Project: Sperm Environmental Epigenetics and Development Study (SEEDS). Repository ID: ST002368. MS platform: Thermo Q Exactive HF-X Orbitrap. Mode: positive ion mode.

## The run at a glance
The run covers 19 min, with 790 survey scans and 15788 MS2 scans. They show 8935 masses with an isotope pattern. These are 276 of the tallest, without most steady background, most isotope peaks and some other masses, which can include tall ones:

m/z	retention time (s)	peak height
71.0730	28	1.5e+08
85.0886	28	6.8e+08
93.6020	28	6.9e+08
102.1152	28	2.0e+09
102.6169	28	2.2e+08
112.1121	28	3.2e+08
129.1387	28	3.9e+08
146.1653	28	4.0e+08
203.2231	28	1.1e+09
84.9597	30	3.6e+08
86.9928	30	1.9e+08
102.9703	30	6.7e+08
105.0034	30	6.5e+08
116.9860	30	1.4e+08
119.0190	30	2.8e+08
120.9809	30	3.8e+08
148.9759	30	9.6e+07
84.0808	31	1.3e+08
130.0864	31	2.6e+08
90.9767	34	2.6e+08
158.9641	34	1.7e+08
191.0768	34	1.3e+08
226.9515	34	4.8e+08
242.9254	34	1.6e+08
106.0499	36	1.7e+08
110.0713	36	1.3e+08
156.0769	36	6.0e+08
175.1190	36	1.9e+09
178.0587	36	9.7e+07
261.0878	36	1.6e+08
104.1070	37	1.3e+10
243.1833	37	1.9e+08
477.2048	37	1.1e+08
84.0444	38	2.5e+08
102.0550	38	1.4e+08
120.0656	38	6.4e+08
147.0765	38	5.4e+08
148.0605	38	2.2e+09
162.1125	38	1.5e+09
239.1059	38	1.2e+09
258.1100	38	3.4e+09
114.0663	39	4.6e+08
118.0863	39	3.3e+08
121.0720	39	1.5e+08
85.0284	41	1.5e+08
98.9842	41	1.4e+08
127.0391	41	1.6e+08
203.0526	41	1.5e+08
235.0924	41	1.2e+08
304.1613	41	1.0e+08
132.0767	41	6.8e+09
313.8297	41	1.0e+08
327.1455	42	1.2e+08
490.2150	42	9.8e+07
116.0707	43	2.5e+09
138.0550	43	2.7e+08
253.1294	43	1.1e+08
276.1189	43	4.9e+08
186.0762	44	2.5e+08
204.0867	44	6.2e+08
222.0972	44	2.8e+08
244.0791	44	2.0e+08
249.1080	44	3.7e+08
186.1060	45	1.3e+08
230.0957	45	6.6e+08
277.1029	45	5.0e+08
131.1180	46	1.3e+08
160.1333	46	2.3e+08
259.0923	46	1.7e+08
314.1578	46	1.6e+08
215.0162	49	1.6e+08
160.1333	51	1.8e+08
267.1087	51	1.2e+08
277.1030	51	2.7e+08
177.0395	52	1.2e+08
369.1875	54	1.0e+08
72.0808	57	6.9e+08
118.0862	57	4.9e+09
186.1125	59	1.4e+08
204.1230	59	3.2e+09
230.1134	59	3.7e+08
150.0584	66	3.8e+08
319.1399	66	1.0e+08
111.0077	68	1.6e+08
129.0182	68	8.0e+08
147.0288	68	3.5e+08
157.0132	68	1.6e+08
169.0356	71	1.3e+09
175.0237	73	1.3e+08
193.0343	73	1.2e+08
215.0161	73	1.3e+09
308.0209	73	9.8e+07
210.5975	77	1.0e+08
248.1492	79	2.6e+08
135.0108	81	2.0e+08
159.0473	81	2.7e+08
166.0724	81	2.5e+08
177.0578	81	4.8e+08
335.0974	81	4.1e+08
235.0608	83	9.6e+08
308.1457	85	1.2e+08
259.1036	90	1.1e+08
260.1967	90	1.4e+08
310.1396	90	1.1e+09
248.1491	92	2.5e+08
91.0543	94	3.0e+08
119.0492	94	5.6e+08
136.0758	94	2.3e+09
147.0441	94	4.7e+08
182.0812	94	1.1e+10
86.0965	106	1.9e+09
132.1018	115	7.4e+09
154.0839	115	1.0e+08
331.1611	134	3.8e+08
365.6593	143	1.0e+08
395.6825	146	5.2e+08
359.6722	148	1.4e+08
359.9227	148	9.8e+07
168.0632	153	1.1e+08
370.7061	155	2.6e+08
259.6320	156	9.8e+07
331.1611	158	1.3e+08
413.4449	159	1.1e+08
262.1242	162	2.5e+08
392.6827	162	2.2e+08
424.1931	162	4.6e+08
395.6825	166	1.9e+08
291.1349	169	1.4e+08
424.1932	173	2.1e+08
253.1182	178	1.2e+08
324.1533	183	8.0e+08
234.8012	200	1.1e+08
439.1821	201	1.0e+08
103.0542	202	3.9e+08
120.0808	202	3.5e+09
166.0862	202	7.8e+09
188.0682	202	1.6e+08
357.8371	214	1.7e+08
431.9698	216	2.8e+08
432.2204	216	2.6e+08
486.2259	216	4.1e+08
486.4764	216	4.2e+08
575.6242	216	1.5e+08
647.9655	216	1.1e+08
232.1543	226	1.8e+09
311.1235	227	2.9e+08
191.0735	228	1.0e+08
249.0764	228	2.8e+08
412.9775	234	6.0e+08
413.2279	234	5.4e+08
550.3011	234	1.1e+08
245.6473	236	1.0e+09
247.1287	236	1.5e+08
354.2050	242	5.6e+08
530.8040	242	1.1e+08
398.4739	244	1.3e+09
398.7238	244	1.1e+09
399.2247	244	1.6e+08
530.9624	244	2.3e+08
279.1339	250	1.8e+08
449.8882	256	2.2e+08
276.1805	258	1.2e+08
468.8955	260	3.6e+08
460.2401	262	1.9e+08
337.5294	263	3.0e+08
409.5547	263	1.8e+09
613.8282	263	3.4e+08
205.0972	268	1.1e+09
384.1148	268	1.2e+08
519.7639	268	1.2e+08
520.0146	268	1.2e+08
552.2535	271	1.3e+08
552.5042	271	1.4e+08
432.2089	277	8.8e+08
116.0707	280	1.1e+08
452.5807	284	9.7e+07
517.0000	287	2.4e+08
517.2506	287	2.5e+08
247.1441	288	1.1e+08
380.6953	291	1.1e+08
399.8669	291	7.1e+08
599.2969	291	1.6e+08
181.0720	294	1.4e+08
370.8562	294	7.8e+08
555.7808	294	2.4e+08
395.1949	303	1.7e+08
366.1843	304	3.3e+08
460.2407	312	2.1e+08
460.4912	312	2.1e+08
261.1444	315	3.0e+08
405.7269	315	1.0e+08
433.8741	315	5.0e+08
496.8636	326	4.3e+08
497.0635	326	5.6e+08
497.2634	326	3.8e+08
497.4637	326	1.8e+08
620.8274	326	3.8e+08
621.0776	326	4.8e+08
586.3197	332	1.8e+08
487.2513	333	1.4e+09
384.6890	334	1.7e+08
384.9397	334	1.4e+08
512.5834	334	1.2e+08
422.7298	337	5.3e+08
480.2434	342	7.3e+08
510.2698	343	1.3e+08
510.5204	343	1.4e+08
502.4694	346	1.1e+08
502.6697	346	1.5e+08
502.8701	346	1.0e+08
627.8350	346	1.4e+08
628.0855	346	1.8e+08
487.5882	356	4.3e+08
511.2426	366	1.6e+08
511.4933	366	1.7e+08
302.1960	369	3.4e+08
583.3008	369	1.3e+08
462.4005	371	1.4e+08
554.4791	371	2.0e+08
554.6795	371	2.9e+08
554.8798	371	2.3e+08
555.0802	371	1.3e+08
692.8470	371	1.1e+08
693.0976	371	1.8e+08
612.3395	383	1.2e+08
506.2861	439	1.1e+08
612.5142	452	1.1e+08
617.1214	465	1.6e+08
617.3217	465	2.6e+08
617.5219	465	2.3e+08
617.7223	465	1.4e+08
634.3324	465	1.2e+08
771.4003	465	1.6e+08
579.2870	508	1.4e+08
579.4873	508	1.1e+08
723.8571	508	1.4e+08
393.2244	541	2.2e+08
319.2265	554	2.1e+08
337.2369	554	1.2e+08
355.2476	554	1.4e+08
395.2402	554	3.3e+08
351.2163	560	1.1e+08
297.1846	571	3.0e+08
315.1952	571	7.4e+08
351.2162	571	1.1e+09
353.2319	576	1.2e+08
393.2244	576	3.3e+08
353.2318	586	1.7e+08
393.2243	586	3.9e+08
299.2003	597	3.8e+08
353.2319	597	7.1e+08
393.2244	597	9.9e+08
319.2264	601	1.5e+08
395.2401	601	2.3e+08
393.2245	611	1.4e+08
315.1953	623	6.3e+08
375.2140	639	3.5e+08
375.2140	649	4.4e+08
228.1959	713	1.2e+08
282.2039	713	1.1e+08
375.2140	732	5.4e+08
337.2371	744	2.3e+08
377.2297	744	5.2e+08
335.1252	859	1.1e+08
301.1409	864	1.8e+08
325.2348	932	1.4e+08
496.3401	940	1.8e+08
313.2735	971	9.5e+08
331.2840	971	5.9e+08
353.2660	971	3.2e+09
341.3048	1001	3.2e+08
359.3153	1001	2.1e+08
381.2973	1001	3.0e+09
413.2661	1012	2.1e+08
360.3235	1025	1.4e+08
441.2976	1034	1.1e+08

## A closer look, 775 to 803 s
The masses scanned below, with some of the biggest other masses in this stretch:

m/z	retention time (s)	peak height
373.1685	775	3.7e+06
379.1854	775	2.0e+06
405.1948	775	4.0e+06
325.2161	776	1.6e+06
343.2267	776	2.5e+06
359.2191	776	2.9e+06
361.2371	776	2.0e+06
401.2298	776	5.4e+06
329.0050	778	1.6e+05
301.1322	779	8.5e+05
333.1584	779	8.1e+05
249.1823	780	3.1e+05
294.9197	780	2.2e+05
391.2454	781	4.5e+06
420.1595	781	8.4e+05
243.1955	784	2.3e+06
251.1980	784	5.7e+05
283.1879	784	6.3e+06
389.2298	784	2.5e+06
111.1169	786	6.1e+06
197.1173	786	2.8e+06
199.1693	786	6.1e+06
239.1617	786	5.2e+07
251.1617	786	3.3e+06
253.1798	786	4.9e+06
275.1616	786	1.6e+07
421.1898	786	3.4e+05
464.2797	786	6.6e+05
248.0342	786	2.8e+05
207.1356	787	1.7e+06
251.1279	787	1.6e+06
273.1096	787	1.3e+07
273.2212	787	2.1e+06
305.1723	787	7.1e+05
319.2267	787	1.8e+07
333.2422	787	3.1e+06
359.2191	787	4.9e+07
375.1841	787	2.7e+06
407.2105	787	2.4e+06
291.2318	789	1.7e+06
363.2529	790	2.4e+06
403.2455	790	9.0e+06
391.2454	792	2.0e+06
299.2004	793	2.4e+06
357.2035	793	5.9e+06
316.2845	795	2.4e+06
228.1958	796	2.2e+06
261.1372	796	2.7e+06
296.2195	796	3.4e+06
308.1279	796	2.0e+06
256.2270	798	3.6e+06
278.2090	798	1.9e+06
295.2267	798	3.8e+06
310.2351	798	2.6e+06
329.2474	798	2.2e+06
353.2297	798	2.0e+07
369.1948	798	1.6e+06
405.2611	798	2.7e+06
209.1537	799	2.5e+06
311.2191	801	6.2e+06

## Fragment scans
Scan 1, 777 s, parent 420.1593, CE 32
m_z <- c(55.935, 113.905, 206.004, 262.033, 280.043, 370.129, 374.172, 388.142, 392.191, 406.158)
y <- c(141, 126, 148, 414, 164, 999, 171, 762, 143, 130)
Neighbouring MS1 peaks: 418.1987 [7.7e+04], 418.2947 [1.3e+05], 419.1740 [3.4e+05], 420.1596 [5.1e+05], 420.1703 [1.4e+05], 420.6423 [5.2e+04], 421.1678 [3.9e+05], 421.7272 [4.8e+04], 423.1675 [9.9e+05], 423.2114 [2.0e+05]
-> Likely iron adduct ion: FeC18H35NO4Cl+.

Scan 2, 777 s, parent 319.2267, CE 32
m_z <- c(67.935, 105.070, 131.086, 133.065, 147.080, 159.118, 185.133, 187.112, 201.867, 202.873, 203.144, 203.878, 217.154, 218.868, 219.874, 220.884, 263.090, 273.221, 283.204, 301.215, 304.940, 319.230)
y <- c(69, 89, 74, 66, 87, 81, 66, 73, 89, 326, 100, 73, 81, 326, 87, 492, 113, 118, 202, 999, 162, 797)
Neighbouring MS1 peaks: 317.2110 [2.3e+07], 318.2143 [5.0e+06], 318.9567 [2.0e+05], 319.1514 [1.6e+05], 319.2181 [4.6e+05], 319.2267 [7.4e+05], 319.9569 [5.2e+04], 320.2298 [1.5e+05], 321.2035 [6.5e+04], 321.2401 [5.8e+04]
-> By mass alone: 131.086 C10H11+, 105.070 C8H9+. The spectrum may be mixed.

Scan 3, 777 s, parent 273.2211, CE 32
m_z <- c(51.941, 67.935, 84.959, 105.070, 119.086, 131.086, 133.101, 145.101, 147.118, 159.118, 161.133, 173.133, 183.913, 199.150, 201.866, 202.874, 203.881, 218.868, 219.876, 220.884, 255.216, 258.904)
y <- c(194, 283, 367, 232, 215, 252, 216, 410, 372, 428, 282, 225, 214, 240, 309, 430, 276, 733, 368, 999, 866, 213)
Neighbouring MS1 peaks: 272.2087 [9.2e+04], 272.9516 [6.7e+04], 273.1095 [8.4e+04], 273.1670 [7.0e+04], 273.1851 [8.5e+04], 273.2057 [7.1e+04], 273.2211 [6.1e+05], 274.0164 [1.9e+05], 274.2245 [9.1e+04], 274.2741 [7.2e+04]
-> Composition C19H29O+; not identified further.

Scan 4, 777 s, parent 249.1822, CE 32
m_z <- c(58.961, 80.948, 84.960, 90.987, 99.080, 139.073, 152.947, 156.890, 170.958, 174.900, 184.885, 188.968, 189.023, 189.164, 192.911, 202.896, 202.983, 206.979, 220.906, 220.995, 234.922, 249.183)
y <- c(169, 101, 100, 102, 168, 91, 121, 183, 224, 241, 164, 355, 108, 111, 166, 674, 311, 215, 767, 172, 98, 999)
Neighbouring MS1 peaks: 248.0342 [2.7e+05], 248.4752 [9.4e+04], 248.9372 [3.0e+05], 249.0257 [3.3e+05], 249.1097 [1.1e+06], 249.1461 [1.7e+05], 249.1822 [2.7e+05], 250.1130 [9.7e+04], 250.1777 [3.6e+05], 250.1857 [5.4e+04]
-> Reads as inorganic or metal-containing ion. The spectrum may be mixed.

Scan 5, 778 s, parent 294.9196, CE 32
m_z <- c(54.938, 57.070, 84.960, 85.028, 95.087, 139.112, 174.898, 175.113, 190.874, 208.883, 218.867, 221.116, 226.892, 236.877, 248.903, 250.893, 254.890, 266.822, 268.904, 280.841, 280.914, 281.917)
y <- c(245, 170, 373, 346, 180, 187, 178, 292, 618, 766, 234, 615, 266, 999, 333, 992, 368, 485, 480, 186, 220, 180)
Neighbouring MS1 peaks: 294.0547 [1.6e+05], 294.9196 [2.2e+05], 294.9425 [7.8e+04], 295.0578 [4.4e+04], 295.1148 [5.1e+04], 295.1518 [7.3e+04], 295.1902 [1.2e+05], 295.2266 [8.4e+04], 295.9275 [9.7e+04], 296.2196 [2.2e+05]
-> Reads as inorganic or metal-containing ion. The spectrum may be mixed.

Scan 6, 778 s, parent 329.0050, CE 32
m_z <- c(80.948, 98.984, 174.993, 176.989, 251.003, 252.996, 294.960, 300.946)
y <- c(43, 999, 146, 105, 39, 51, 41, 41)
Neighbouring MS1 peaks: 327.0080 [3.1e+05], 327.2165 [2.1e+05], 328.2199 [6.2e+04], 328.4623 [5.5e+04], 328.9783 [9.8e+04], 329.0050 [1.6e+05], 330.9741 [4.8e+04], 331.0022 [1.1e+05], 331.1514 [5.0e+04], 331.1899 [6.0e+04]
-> Ion formula probably C9H19Cl3O4P+. The selected precursor is its M+2 isotope peak.

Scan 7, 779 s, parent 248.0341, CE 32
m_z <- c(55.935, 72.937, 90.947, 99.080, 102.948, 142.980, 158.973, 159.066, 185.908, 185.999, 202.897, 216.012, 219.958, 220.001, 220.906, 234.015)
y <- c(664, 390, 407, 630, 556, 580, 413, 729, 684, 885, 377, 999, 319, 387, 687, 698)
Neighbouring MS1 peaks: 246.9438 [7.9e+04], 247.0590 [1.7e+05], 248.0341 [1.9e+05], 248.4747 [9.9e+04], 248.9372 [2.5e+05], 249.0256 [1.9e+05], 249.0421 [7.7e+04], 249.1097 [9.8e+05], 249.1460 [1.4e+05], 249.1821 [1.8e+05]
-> Reads as inorganic or metal-containing ion.

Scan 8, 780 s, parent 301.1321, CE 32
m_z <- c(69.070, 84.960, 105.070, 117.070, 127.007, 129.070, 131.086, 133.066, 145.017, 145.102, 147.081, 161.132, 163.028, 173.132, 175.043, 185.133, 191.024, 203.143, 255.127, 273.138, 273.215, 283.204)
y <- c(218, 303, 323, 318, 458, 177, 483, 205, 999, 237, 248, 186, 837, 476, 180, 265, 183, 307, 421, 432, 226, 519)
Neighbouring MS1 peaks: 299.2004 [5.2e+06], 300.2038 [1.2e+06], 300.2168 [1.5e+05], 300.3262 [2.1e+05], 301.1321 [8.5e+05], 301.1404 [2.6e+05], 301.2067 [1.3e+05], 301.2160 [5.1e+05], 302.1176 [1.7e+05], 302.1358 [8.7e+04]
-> Losses from the precursor: CO to 273.138, CH2O2 to 255.127. By mass alone: 161.132 C12H17+, 131.086 C10H11+, 129.070 C10H9+, 117.070 C9H9+, 105.070 C8H9+, 69.070 C5H9+. The spectrum may be mixed.

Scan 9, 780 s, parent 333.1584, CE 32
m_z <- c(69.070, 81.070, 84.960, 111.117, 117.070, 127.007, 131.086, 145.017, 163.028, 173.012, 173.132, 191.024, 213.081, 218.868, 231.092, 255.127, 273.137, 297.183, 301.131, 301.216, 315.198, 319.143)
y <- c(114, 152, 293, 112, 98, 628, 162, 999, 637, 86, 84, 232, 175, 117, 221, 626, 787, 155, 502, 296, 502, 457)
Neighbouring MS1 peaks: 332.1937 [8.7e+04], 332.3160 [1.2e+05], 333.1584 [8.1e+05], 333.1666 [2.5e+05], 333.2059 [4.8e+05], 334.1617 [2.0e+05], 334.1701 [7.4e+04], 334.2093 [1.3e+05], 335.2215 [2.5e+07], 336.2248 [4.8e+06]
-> Reads as metal adduct ion.

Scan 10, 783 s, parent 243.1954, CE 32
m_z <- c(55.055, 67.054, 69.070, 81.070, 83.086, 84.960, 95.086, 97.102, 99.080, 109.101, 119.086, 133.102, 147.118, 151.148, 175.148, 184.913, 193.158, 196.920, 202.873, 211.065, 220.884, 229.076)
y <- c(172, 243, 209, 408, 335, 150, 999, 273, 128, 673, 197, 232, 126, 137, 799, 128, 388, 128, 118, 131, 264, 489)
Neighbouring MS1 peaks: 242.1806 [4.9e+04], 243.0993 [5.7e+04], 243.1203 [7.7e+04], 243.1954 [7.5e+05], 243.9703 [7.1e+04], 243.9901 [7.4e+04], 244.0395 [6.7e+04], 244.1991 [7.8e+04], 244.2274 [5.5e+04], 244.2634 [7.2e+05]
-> Composition C14H27O3+; not identified further.
Assigned peaks: 55.055 = C4H7+ (C10H20O3 lost) | 67.054 = C5H7+ (C9H20O3 lost) | 69.070 = C5H9+ (C9H18O3 lost) | 81.070 = C6H9+ (C8H18O3 lost) | 83.086 = C6H11+ (C8H16O3 lost) | 95.086 = C7H11+ (C7H16O3 lost) | 97.102 = C7H13+ (C7H14O3 lost) | 99.080 = C6H11O+ (C8H16O2 lost) | 109.101 = C8H13+ (C6H14O3 lost) | 119.086 = C9H11+ | 147.118 = C11H15+ | 151.148 = C11H19+ (C3H8O3 lost) | 175.148 = C13H19+ | 193.158 = C13H21O+

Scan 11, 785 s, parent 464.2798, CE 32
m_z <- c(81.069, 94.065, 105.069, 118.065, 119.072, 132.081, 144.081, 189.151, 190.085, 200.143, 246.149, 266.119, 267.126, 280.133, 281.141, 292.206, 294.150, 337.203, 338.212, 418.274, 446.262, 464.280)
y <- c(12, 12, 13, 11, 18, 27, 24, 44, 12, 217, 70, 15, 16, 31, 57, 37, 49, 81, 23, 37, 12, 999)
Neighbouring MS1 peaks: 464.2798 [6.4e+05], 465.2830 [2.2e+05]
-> Likely formula C29H37NO4 ([M+H]+, ion C29H38NO4+).
Assigned peaks: 81.069 = C6H9+ | 94.065 = C6H8N+ | 105.069 = C8H9+ | 118.065 = C8H8N+ | 132.081 = C9H10N+ | 144.081 = C10H10N+ | 189.151 = C13H19N+• | 200.143 = C14H18N+ | 246.149 = C15H20NO2+ | 280.133 = C18H18NO2+ (C11H20O2 lost) | 281.141 = C18H19NO2+• | 292.206 = C21H26N+ (C8H12O4 lost) | 294.150 = C19H20NO2+ (C10H18O2 lost) | 337.203 = C22H27NO2+• | 338.212 = C22H28NO2+ (C7H10O2 lost) | 418.274 = C28H36NO2+ (CH2O2 lost) | 464.280 = precursor

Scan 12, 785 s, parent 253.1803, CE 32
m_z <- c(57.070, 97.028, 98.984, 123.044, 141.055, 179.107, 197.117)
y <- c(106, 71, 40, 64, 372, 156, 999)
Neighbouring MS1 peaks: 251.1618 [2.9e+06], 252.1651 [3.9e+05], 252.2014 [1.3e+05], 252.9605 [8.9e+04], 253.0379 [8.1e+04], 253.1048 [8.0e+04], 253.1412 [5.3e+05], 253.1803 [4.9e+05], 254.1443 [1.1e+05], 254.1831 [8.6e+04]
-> Likely formula C15H24O3 ([M+H]+, ion C15H25O3+).
Possible structures for C15H24O3 [M+H]+ (probability): 5,7-ditert-butyl-8-oxabicyclo[3.2.1]octane-3,6-dione, CC(C)(C)C1C(=O)C2(C(C)(C)C)CC(=O)CC1O2, p=9% | CC(C)(C)CC(=O)C=CC=CC(=O)OC(C)(C)C (in silico), p=4% | not listed, p=87%
Assigned peaks: 57.070 = C4H9+ (C11H16O3 lost) | 97.028 = C5H5O2+ (C10H20O lost) | 123.044 = C7H7O2+ (C8H18O lost) | 141.055 = C7H9O3+ (C8H16 lost) | 179.107 = C11H15O2+ (C4H10O lost) | 197.117 = C11H17O3+ (C4H8 lost)

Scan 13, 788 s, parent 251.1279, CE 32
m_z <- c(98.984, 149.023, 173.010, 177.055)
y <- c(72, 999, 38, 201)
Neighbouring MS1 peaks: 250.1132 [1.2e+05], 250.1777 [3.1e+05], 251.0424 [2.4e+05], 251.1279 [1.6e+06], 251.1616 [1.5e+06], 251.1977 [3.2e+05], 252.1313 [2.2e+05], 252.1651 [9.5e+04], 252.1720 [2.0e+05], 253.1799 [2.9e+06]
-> Likely formula C14H18O4 ([M+H]+, ion C14H19O4+). The spectrum may be mixed.
Possible structures for C14H18O4 [M+H]+ (probability): 2-O-butyl 1-O-ethyl benzene-1,2-dicarboxylate, CCCCOC(=O)c1ccccc1C(=O)OCC, p=7% | 1-O-ethyl 2-O-(2-methylpropyl) benzene-1,2-dicarboxylate, CCOC(=O)c1ccccc1C(=O)OCC(C)C, p=4% | not listed, p=89%
Assigned peaks: 149.023 = C8H5O3+ (C6H14O lost) | 177.055 = C10H9O3+ (C4H10O lost)

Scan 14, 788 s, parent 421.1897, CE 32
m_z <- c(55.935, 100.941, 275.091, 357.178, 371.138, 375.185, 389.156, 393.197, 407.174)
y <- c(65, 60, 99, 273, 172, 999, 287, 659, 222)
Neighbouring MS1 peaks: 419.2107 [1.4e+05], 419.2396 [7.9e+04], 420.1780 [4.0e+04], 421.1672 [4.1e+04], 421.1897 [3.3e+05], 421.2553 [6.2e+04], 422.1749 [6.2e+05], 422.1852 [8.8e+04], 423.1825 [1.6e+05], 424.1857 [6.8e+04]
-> Losses from the precursor: CH2O2 to 375.185. Candidate ion formulas, none certain: C19H35O6P2+ 0.16.

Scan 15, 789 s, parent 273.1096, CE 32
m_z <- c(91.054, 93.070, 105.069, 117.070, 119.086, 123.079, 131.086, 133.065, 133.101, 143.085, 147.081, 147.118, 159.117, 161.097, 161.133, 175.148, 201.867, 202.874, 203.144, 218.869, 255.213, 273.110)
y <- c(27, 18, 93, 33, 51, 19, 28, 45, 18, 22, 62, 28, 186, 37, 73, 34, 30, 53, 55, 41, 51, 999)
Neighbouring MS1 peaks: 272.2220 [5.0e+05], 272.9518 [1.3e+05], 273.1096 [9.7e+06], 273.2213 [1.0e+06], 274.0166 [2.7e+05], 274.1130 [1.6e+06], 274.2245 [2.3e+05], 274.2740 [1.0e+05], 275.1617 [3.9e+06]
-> Elutes with scan 13, and the two masses fit one molecule, C14H18O4, as [M+H]+ there and [M+Na]+ here. [M+Na]+ of C14H18O4; a weak lead is Dipropyl phthalate, CCCOC(=O)c1ccccc1C(=O)OCCC or something close to it. Likely class: Benzene and substituted derivatives. This ion alone may not settle the call.
Assigned peaks: 91.054 = C7H7+ (C7H11NaO4 lost) | 93.070 = C7H9+ (C7H9NaO4 lost) | 105.069 = C8H9+ (C6H9NaO4 lost) | 117.070 = C9H9+ (C5H9NaO4 lost) | 119.086 = C9H11+ (C5H7NaO4 lost) | 123.079 = C6H12NaO+ (C8H6O3 lost) | 131.086 = C10H11+ (C4H7NaO4 lost) | 133.065 = C9H9O+ (C5H9NaO3 lost) | 133.101 = C10H13+ (C4H5NaO4 lost) | 143.085 = C11H11+ (C3H7NaO4 lost) | 147.081 = C10H11O+ (C4H7NaO3 lost) | 159.117 = C12H15+ (C2H3NaO4 lost) | 161.097 = C11H13O+ (C3H5NaO3 lost) | 161.133 = C12H17+ (C2HNaO4 lost) | 273.110 = precursor

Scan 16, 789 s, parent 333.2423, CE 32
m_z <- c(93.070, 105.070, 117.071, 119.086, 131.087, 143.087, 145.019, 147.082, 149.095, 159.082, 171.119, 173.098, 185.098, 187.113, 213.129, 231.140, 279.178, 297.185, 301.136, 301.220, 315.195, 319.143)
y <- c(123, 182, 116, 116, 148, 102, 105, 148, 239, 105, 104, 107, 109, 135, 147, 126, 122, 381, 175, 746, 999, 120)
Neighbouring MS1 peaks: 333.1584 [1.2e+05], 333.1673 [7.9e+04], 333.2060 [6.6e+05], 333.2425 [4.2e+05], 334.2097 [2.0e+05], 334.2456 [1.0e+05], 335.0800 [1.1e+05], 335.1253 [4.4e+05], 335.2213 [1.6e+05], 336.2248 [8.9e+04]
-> Composition C21H33O3+; not identified further. This scan alone may not settle the call. Much of the strong signal is not assigned to this ion. The spectrum may be mixed.

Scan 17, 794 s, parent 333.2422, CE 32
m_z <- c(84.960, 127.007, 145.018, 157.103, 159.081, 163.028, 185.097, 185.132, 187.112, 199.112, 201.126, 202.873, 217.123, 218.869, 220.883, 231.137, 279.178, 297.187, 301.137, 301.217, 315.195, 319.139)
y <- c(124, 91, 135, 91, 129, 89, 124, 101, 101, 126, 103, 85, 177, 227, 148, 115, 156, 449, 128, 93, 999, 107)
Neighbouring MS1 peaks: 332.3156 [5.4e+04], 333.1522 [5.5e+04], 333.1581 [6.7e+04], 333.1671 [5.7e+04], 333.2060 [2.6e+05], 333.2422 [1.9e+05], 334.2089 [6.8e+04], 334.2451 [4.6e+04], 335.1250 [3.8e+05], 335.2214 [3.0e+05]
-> Composition C21H33O3+; not identified further. This scan alone may not settle the call. Much of the strong signal is not assigned to this ion. The spectrum may be mixed.

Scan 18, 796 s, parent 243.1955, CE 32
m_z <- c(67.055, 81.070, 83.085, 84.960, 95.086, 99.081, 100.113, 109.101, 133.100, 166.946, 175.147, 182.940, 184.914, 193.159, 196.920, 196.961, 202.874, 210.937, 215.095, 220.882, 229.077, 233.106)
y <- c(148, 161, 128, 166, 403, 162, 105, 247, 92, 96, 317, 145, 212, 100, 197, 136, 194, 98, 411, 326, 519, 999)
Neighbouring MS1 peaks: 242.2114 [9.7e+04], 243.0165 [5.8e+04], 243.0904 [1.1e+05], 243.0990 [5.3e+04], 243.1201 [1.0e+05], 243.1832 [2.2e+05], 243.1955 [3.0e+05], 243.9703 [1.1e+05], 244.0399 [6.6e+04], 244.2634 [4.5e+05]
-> Composition C14H27O3+; not identified further. This scan alone may not settle the call. Much of the strong signal is not assigned to this ion. The spectrum may be mixed.

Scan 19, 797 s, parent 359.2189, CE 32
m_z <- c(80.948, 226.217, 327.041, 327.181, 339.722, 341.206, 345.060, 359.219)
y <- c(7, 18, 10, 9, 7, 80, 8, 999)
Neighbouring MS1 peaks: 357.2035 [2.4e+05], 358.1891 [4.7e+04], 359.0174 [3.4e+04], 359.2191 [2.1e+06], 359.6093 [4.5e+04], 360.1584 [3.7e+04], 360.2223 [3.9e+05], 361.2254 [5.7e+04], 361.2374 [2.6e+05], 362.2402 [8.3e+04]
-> Ion formula probably C20H32NaO4+. This scan alone may not settle the call.

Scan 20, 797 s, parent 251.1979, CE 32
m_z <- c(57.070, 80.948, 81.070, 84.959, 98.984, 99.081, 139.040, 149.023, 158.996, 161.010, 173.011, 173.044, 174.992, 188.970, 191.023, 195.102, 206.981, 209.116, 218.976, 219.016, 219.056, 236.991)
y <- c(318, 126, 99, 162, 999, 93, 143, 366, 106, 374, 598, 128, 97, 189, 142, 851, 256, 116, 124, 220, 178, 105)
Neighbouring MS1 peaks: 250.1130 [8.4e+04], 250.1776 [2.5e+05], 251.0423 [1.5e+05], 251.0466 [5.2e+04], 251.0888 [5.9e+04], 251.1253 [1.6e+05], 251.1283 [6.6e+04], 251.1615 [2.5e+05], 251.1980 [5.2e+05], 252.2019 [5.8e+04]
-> By mass alone: 99.081 C6H11O+, 57.070 C4H9+. The spectrum may be mixed.

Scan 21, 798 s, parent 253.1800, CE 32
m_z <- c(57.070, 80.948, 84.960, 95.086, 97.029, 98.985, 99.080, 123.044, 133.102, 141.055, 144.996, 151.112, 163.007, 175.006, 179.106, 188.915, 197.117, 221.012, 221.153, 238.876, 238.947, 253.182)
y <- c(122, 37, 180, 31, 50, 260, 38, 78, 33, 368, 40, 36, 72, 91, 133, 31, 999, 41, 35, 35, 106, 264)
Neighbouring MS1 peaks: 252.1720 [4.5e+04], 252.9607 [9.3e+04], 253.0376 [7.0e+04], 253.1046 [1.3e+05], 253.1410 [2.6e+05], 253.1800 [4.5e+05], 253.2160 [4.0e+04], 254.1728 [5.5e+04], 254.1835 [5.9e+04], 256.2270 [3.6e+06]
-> Ion formula probably C15H25O3+. The spectrum may be mixed.
Assigned peaks: 57.070 = C4H9+ (C11H16O3 lost) | 97.029 = C5H5O2+ (C10H20O lost) | 123.044 = C7H7O2+ (C8H18O lost) | 141.055 = C7H9O3+ (C8H16 lost) | 179.106 = C11H15O2+ (C4H10O lost) | 197.117 = C11H17O3+ (C4H8 lost) | 253.182 = precursor

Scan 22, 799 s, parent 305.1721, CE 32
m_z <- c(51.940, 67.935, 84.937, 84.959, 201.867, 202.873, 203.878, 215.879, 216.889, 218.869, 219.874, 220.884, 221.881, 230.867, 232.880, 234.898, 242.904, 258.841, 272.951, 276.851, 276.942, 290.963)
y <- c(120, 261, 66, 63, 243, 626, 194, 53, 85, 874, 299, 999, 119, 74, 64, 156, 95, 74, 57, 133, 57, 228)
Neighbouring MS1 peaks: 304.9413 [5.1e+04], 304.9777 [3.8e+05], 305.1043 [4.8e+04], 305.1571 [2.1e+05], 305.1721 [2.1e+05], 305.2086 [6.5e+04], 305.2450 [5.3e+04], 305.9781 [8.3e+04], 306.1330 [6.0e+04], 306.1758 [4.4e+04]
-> Ion formula probably C16H26NaO4+. This ion alone may not settle the call. Much of the strong signal is not assigned to this ion. The spectrum may be mixed.

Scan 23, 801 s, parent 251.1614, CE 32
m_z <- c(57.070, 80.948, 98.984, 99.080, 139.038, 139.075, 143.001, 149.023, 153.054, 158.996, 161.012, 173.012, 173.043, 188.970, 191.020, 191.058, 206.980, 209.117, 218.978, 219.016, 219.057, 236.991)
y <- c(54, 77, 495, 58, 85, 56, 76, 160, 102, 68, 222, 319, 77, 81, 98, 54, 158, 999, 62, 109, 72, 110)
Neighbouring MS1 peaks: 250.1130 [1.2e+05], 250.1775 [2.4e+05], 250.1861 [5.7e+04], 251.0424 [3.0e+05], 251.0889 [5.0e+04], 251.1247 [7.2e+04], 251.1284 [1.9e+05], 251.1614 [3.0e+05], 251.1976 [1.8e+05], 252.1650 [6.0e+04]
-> Composition C13H24NaO3+; not identified further. This ion alone may not settle the call. Much of the strong signal is not assigned to this ion. The spectrum may be mixed.

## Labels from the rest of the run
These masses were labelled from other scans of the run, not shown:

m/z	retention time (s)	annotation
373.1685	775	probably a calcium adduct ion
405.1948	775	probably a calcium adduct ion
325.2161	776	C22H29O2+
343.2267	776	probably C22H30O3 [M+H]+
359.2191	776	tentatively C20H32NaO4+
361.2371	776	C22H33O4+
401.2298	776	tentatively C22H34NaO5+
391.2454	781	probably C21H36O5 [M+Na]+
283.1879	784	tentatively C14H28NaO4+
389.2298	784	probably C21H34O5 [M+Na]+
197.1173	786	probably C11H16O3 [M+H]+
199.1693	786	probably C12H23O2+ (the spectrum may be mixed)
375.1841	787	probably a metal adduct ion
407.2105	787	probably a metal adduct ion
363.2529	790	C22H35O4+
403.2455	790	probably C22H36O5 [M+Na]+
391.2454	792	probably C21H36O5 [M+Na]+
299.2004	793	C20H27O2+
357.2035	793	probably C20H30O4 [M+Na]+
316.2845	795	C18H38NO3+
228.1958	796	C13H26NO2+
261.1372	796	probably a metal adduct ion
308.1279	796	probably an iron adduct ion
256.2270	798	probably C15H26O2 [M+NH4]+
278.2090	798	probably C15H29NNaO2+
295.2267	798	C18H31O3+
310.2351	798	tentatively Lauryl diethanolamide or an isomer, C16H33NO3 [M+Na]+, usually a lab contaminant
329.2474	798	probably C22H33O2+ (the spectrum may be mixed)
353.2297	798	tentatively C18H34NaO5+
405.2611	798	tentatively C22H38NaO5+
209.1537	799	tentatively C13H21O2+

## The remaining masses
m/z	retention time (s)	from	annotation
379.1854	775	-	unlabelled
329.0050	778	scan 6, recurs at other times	perhaps an isotope peak of C9H19Cl3O4P+ (perhaps background, or a peak's tail)
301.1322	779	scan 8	unlabelled
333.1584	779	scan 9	probably a metal adduct ion
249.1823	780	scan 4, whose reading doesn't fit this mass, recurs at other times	unlabelled (perhaps background, or a peak's tail)
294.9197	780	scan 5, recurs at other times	probably an inorganic or metal-containing ion (perhaps background, or a peak's tail)
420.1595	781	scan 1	probably an iron adduct ion
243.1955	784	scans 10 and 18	C14H27O3+
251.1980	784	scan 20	unlabelled
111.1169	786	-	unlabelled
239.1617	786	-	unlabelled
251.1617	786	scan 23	probably C13H24NaO3+ (the spectrum may be mixed)
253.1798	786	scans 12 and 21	probably C15H24O3 [M+H]+
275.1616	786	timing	probably [M+Na]+ of the molecule that gives 253.1798 (C15H24O3)
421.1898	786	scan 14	unlabelled
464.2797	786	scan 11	probably C29H37NO4 [M+H]+
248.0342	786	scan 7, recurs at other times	probably an inorganic or metal-containing ion (perhaps background, or a peak's tail)
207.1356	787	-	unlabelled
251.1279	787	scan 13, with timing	probably [M+H]+ of the molecule that gives 273.1096 (tentatively Dipropyl phthalate or an isomer), usually a lab contaminant
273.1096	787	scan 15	tentatively Dipropyl phthalate or an isomer, C14H18O4 [M+Na]+, usually a lab contaminant
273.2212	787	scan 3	probably C19H29O+
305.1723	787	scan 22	tentatively C16H26NaO4+ (the spectrum may be mixed)
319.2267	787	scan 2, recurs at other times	unlabelled (perhaps background, or a peak's tail)
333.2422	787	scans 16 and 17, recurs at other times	probably C21H33O3+ (the spectrum may be mixed) (perhaps background, or a peak's tail)
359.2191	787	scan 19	tentatively C20H32NaO4+
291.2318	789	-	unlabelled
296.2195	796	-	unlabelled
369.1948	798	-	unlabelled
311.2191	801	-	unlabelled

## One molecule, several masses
- At 786 s, 2 masses probably come from one molecule, C15H24O3: 253.1798 [M+H]+ and 275.1616 [M+Na]+.
- At 787 s, 2 masses probably come from one molecule, tentatively Dipropyl phthalate or an isomer (C14H18O4), usually a lab contaminant: 273.1096 [M+Na]+ and 251.1279 [M+H]+.